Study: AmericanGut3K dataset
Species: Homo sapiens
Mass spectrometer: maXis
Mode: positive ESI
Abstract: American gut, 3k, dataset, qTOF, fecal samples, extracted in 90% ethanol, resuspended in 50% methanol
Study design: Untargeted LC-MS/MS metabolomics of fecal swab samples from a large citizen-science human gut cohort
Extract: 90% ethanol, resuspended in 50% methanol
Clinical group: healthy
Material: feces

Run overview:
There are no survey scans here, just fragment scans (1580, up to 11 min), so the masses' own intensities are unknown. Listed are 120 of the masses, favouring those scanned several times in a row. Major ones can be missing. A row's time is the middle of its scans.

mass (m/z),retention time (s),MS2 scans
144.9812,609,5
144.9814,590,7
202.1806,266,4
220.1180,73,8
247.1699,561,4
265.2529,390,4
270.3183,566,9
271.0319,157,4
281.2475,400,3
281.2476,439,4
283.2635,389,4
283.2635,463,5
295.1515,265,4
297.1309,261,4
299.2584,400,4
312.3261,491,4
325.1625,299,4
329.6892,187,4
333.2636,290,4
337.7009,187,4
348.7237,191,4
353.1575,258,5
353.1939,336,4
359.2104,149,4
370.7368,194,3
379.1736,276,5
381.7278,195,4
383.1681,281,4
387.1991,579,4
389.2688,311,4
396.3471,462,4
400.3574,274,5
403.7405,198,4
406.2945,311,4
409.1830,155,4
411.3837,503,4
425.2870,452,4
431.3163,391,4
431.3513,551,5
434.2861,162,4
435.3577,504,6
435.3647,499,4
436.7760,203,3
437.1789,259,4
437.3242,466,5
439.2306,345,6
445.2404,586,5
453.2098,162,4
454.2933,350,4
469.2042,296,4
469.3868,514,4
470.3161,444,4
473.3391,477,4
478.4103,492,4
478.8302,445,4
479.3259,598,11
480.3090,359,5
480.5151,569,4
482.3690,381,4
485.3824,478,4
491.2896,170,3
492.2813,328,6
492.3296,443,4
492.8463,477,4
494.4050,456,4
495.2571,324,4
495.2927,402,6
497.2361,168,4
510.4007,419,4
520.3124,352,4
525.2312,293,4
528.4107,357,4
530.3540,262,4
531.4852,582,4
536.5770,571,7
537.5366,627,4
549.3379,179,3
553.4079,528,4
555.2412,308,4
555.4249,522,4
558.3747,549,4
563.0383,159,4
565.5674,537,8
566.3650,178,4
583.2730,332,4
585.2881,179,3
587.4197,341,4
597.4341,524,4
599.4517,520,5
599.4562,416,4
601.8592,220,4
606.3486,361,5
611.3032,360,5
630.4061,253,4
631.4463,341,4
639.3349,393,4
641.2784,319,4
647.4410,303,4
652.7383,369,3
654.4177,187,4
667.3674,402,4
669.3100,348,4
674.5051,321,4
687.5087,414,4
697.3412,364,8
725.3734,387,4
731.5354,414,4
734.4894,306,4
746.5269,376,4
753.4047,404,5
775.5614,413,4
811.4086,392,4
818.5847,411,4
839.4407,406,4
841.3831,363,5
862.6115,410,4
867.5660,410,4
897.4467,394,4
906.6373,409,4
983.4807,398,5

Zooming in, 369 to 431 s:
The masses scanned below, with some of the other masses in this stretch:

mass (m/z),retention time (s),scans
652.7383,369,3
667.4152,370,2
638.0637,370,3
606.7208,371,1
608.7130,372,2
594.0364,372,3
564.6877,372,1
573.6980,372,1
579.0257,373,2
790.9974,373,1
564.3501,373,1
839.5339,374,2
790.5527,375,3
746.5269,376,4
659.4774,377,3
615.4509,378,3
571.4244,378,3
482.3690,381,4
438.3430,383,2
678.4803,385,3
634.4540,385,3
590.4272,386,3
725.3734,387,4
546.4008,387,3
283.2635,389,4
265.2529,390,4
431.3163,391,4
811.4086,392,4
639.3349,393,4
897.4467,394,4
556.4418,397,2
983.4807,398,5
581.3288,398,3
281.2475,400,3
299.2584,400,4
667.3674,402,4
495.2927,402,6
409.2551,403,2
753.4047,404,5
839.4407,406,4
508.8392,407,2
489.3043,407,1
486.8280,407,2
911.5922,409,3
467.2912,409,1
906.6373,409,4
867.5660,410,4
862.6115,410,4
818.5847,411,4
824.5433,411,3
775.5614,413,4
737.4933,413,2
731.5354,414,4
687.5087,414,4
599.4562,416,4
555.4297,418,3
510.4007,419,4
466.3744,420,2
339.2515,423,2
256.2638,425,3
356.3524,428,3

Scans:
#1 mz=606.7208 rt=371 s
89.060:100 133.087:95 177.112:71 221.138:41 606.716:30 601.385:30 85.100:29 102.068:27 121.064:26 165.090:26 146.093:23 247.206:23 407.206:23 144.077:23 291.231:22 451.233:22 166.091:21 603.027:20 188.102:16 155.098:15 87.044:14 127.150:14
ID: Low-mass fragments fit 89.060 C4H9O2+, 87.044 C4H7O2+, 85.100 C6H13+. Commonly read as 89.060 (polyethylene glycol unit), though other structures fit.

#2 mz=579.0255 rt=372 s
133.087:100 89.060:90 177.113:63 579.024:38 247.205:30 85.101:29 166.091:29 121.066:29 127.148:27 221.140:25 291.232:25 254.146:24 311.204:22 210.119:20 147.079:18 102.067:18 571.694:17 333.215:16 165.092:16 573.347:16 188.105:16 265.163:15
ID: Low-mass fragments fit 127.148 C9H19+, 89.060 C4H9O2+, 85.101 C6H13+. Commonly read as 89.060 (polyethylene glycol unit), though other structures fit.

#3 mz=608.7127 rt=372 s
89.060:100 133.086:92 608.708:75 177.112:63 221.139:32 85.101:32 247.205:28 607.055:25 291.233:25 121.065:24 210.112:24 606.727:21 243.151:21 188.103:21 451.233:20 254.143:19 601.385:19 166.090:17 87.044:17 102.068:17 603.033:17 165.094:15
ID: Low-mass fragments fit 121.065 C8H9O+, 89.060 C4H9O2+, 87.044 C4H7O2+, 85.101 C6H13+. Commonly read as 89.060 (polyethylene glycol unit), though other structures fit.

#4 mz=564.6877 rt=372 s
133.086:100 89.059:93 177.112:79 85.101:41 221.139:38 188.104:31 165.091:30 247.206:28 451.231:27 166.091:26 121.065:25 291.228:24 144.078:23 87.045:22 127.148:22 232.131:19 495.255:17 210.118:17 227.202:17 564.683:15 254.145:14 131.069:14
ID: Low-mass fragments fit 127.148 C9H19+, 121.065 C8H9O+, 89.059 C4H9O2+, 85.101 C6H13+. Commonly read as 89.059 (polyethylene glycol unit), though other structures fit.

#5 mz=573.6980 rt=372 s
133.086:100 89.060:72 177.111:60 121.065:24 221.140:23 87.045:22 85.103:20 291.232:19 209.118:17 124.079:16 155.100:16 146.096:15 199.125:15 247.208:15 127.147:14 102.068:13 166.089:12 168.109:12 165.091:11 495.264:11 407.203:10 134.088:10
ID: Low-mass fragments fit 146.096 C10H12N+, 127.147 C9H19+, 121.065 C8H9O+, 89.060 C4H9O2+, 87.045 C4H7O2+. Commonly read as 89.060 (polyethylene glycol unit), though other structures fit.

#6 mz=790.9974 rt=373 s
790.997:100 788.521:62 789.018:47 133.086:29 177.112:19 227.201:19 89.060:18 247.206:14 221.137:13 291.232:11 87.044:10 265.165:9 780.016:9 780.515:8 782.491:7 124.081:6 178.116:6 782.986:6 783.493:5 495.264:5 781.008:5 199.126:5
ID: Low-mass fragments fit 89.060 C4H9O2+, 87.044 C4H7O2+. Commonly read as 89.060 (polyethylene glycol unit), though other structures fit.

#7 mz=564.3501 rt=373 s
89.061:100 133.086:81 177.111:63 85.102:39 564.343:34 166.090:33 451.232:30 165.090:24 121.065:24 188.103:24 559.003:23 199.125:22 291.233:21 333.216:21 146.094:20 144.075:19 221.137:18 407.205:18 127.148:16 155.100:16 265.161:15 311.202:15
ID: Low-mass fragments fit 127.148 C9H19+, 121.065 C8H9O+, 85.102 C6H13+.

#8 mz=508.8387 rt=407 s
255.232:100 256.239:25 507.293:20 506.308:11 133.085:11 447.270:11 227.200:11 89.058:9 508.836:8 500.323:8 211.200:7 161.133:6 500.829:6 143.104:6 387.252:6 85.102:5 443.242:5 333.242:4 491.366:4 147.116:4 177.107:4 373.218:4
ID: Low-mass fragments fit 161.133 C12H17+, 85.102 C6H13+.

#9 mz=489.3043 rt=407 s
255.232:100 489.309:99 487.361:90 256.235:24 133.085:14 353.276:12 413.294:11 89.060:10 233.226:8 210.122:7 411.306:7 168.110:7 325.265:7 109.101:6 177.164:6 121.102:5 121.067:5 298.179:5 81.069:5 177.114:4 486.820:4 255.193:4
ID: Low-mass fragments fit 121.102 C9H13+, 109.101 C8H13+, 89.060 C4H9O2+.

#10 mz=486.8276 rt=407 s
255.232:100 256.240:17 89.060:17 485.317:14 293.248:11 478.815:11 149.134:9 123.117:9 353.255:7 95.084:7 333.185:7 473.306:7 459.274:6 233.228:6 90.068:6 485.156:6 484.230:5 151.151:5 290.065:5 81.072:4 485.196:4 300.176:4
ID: Low-mass fragments fit 123.117 C9H15+, 89.060 C4H9O2+. Commonly read as 89.060 (polyethylene glycol unit), though other structures fit.

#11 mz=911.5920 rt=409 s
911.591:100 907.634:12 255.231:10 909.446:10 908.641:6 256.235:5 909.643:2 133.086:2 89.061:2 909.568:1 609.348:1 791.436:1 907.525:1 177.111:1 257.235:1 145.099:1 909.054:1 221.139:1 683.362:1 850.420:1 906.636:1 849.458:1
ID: Ion formula probably C44H88NaO17+.

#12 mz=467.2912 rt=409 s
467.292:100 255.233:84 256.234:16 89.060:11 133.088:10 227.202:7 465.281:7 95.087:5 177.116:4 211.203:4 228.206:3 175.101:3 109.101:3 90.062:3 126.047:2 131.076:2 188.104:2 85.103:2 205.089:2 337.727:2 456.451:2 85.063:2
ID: Tentatively Menaquinone-4, CC(C)=CCCC(C)=CCCC(C)=CCCC(C)=CCC1=C(C)C(=O)c2ccccc2C1=O (C31H40O2, [M+Na]+). This scan alone may not settle the call. Confidence 0.53.
Peak assignments:
467.292 precursor
255.233 C16H31O2+
Structure candidates for C31H40O2 [M+Na]+, most likely first:
0.53 Menaquinone-4, CC(C)=CCCC(C)=CCCC(C)=CCCC(C)=CCC1=C(C)C(=O)c2ccccc2C1=O
0.47 other

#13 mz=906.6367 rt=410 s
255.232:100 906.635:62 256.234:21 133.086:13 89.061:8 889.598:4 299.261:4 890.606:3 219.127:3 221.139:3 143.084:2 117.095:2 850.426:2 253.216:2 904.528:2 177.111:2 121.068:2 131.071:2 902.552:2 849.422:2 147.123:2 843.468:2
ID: Appears at about the same time as scan 12, and the two masses fit one molecule, C31H40O2, as [M+Na]+ there and [2M+NH4]+ here. From this scan alone: [M+NH4]+ of C44H88O17; probably CCCCCCCCCCCCCC(=O)OCCOCCOCCOCCOCCOCCOCCOCCOCCOCCOCCOCCOCCOCCOCCO or a near isomer. Confidence 0.76. Likely class: Fatty Acyls.
Peak assignments:
906.635 precursor
255.232 C16H31O2+

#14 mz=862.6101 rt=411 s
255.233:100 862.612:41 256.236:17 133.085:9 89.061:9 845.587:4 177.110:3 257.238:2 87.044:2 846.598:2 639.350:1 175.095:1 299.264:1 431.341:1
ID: [M+NH4]+ of C42H84O16; probably CCCCCCCCCCCCCC(=O)OCCOCCOCCOCCOCCOCCOCCOCCOCCOCCOCCOCCOCCOCCO or a near isomer. Confidence 0.78. Likely class: Fatty Acyls.
Peak assignments:
862.612 precursor
845.587 C42H85O16+ (NH3 lost)
255.233 C16H31O2+

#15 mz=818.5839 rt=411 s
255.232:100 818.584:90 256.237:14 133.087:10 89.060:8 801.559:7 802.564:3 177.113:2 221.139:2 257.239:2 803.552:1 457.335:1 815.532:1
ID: [M+NH4]+ of C40H80O15; probably CCCCCCCCCCCCCC(=O)OCCOCCOCCOCCOCCOCCOCCOCCOCCOCCOCCOCCOCCO or a near isomer. Confidence 0.78. Likely class: Fatty Acyls.
Peak assignments:
818.584 precursor
801.559 C40H81O15+ (NH3 lost)
255.232 C16H31O2+
89.060 C4H9O2+

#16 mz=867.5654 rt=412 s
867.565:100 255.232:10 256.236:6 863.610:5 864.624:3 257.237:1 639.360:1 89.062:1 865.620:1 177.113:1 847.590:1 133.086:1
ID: Comes out with scan 14, and the two masses fit one molecule, C42H84O16, as [M+NH4]+ there and [M+Na]+ here. So this ion is probably C42H84NaO16+.

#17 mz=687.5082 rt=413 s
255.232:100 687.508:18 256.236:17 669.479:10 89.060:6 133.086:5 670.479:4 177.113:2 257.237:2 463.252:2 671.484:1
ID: C35H73O12+; most likely C35H72O12 as [M+H]+. No structure assigned. Confidence 0.71. Likely class: Organooxygen compounds. What was isolated is the M+2 isotope of that ion.

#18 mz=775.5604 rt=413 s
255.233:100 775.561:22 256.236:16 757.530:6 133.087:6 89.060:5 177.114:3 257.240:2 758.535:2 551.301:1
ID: Ion formula probably C39H81O14+. What was isolated is the M+2 isotope of that ion. Confidence 0.61.

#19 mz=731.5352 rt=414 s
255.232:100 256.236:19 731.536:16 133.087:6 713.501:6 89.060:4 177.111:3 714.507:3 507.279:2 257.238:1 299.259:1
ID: Ion formula probably C37H77O13+. What was isolated is the M+2 isotope of that ion. Confidence 0.55.

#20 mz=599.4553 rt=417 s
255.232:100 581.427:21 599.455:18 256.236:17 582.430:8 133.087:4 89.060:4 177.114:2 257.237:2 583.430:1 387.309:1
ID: Ion formula probably C40H59N2O2+. This spectrum alone may not be enough to confirm it. Confidence 0.59.
Peak assignments:
599.455 precursor
255.232 C16H31O2+

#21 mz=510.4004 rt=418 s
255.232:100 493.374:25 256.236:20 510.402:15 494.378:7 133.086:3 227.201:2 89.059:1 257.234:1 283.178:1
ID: [M+NH4]+ of C26H52O8; a weak lead is CCCCCCCCCCCCCC(=O)OCCOCCOCCOCCOCCOCCO or something close to it. Confidence 0.60. Likely class: Fatty Acyls.
Peak assignments:
510.402 precursor
493.374 C26H53O8+ (NH3 lost)
255.232 C16H31O2+

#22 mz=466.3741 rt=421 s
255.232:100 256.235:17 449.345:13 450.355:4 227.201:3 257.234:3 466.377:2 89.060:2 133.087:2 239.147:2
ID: [M+NH4]+ of C24H48O7; a weak lead is CCCCCCCCCCCCCC(=O)OCCOCCOCCOCCOCCO or something close to it. Confidence 0.67. Likely class: Fatty Acyls.
Peak assignments:
466.377 precursor
449.345 C24H49O7+ (NH3 lost)
255.232 C16H31O2+

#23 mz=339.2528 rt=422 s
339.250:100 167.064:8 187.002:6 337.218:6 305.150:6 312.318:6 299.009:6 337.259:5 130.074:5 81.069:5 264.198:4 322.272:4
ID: Ion formula probably C20H35O4+. This scan alone may not settle the call.

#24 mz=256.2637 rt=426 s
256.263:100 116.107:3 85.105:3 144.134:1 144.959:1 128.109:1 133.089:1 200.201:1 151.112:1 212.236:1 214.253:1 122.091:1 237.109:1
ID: C16H34NO+; most likely C16H33NO as [M+H]+. No structure assigned.

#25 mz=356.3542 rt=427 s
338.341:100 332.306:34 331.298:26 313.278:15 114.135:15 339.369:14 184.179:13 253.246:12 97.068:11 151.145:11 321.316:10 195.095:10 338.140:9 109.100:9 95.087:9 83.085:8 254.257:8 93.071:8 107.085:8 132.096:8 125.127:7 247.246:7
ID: The ion is C22H46NO2+. This scan alone may not settle the call. Much of the strong signal is not assigned to this ion.

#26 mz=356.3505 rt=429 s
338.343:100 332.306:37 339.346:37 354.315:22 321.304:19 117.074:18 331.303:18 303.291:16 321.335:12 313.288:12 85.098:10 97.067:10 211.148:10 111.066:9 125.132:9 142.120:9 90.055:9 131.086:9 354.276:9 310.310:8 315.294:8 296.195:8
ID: Ion formula probably C22H46NO2+. This scan alone may not settle the call.

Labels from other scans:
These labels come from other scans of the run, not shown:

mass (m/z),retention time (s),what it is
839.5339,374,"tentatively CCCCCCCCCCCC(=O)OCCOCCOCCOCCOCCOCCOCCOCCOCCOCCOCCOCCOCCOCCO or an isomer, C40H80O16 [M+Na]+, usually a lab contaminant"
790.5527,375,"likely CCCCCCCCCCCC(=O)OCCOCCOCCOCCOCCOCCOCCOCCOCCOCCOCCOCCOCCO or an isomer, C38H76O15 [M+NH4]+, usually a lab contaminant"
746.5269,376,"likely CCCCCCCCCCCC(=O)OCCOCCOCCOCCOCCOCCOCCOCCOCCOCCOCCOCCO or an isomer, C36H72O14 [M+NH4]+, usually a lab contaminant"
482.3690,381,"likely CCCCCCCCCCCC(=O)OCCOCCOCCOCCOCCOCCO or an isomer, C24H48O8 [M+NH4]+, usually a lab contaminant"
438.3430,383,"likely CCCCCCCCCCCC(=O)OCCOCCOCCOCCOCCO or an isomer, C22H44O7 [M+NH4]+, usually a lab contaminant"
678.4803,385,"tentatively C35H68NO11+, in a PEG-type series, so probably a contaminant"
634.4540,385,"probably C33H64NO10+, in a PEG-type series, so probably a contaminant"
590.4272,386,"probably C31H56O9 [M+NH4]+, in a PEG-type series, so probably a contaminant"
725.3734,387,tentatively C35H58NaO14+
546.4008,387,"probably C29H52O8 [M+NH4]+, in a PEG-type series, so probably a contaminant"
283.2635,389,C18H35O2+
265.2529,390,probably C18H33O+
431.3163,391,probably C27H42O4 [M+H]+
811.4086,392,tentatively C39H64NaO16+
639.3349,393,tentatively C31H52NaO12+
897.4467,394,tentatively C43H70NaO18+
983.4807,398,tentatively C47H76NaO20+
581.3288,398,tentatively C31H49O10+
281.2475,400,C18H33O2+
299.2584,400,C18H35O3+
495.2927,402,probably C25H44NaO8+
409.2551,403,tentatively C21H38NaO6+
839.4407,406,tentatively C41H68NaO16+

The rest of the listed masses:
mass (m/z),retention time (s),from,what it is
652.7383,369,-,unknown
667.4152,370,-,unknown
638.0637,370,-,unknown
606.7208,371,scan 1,unknown
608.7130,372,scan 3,unknown
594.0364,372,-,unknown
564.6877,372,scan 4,unknown
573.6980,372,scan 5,unknown
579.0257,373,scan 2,unknown
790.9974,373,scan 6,unknown
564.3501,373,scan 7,unknown
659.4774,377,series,"likely an ethoxylated polymer, one of a series 44.026 Da apart in neutral mass"
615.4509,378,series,"likely an ethoxylated polymer, one of a series 44.026 Da apart in neutral mass"
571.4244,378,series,"likely an ethoxylated polymer, one of a series 44.026 Da apart in neutral mass"
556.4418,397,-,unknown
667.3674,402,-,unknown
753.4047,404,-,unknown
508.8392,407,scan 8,unknown
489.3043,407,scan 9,unknown
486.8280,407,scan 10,unknown
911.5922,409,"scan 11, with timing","probably [M+Na]+ of the molecule that gives 906.6373 (C44H88O17), usually a lab contaminant"
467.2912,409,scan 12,"tentatively Menaquinone-4, C31H40O2 [M+Na]+"
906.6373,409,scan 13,"likely CCCCCCCCCCCCCC(=O)OCCOCCOCCOCCOCCOCCOCCOCCOCCOCCOCCOCCOCCOCCOCCO or an isomer, C44H88O17 [M+NH4]+, usually a lab contaminant"
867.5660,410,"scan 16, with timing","probably [M+Na]+ of the molecule that gives 862.6115 (C42H84O16), usually a lab contaminant"
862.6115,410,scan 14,"likely CCCCCCCCCCCCCC(=O)OCCOCCOCCOCCOCCOCCOCCOCCOCCOCCOCCOCCOCCOCCO or an isomer, C42H84O16 [M+NH4]+, usually a lab contaminant"
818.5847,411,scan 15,"likely CCCCCCCCCCCCCC(=O)OCCOCCOCCOCCOCCOCCOCCOCCOCCOCCOCCOCCOCCO or an isomer, C40H80O15 [M+NH4]+, usually a lab contaminant"
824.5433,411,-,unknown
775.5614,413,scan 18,perhaps an isotope peak of C39H81O14+
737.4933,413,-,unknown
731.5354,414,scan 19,perhaps an isotope peak of C37H77O13+
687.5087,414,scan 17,perhaps an isotope peak of C35H73O12+
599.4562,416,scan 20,tentatively C40H59N2O2+
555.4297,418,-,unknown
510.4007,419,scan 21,"tentatively CCCCCCCCCCCCCC(=O)OCCOCCOCCOCCOCCOCCO or an isomer, C26H52O8 [M+NH4]+, usually a lab contaminant"
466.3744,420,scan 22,"tentatively CCCCCCCCCCCCCC(=O)OCCOCCOCCOCCOCCO or an isomer, C24H48O7 [M+NH4]+, usually a lab contaminant"
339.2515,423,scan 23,tentatively C20H35O4+
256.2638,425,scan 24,probably C16H33NO [M+H]+
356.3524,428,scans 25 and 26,probably C22H46NO2+ (the spectrum may be mixed)

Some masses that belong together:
- At 409 s, 2 masses probably come from one molecule, likely CCCCCCCCCCCCCC(=O)OCCOCCOCCOCCOCCOCCOCCOCCOCCOCCOCCOCCOCCOCCOCCO or an isomer (C44H88O17), usually a lab contaminant: 906.6373 [M+NH4]+ and 911.5922 [M+Na]+.
- At 410 s, 2 masses probably come from one molecule, likely CCCCCCCCCCCCCC(=O)OCCOCCOCCOCCOCCOCCOCCOCCOCCOCCOCCOCCOCCOCCO or an isomer (C42H84O16), usually a lab contaminant: 862.6115 [M+NH4]+ and 867.5660 [M+Na]+.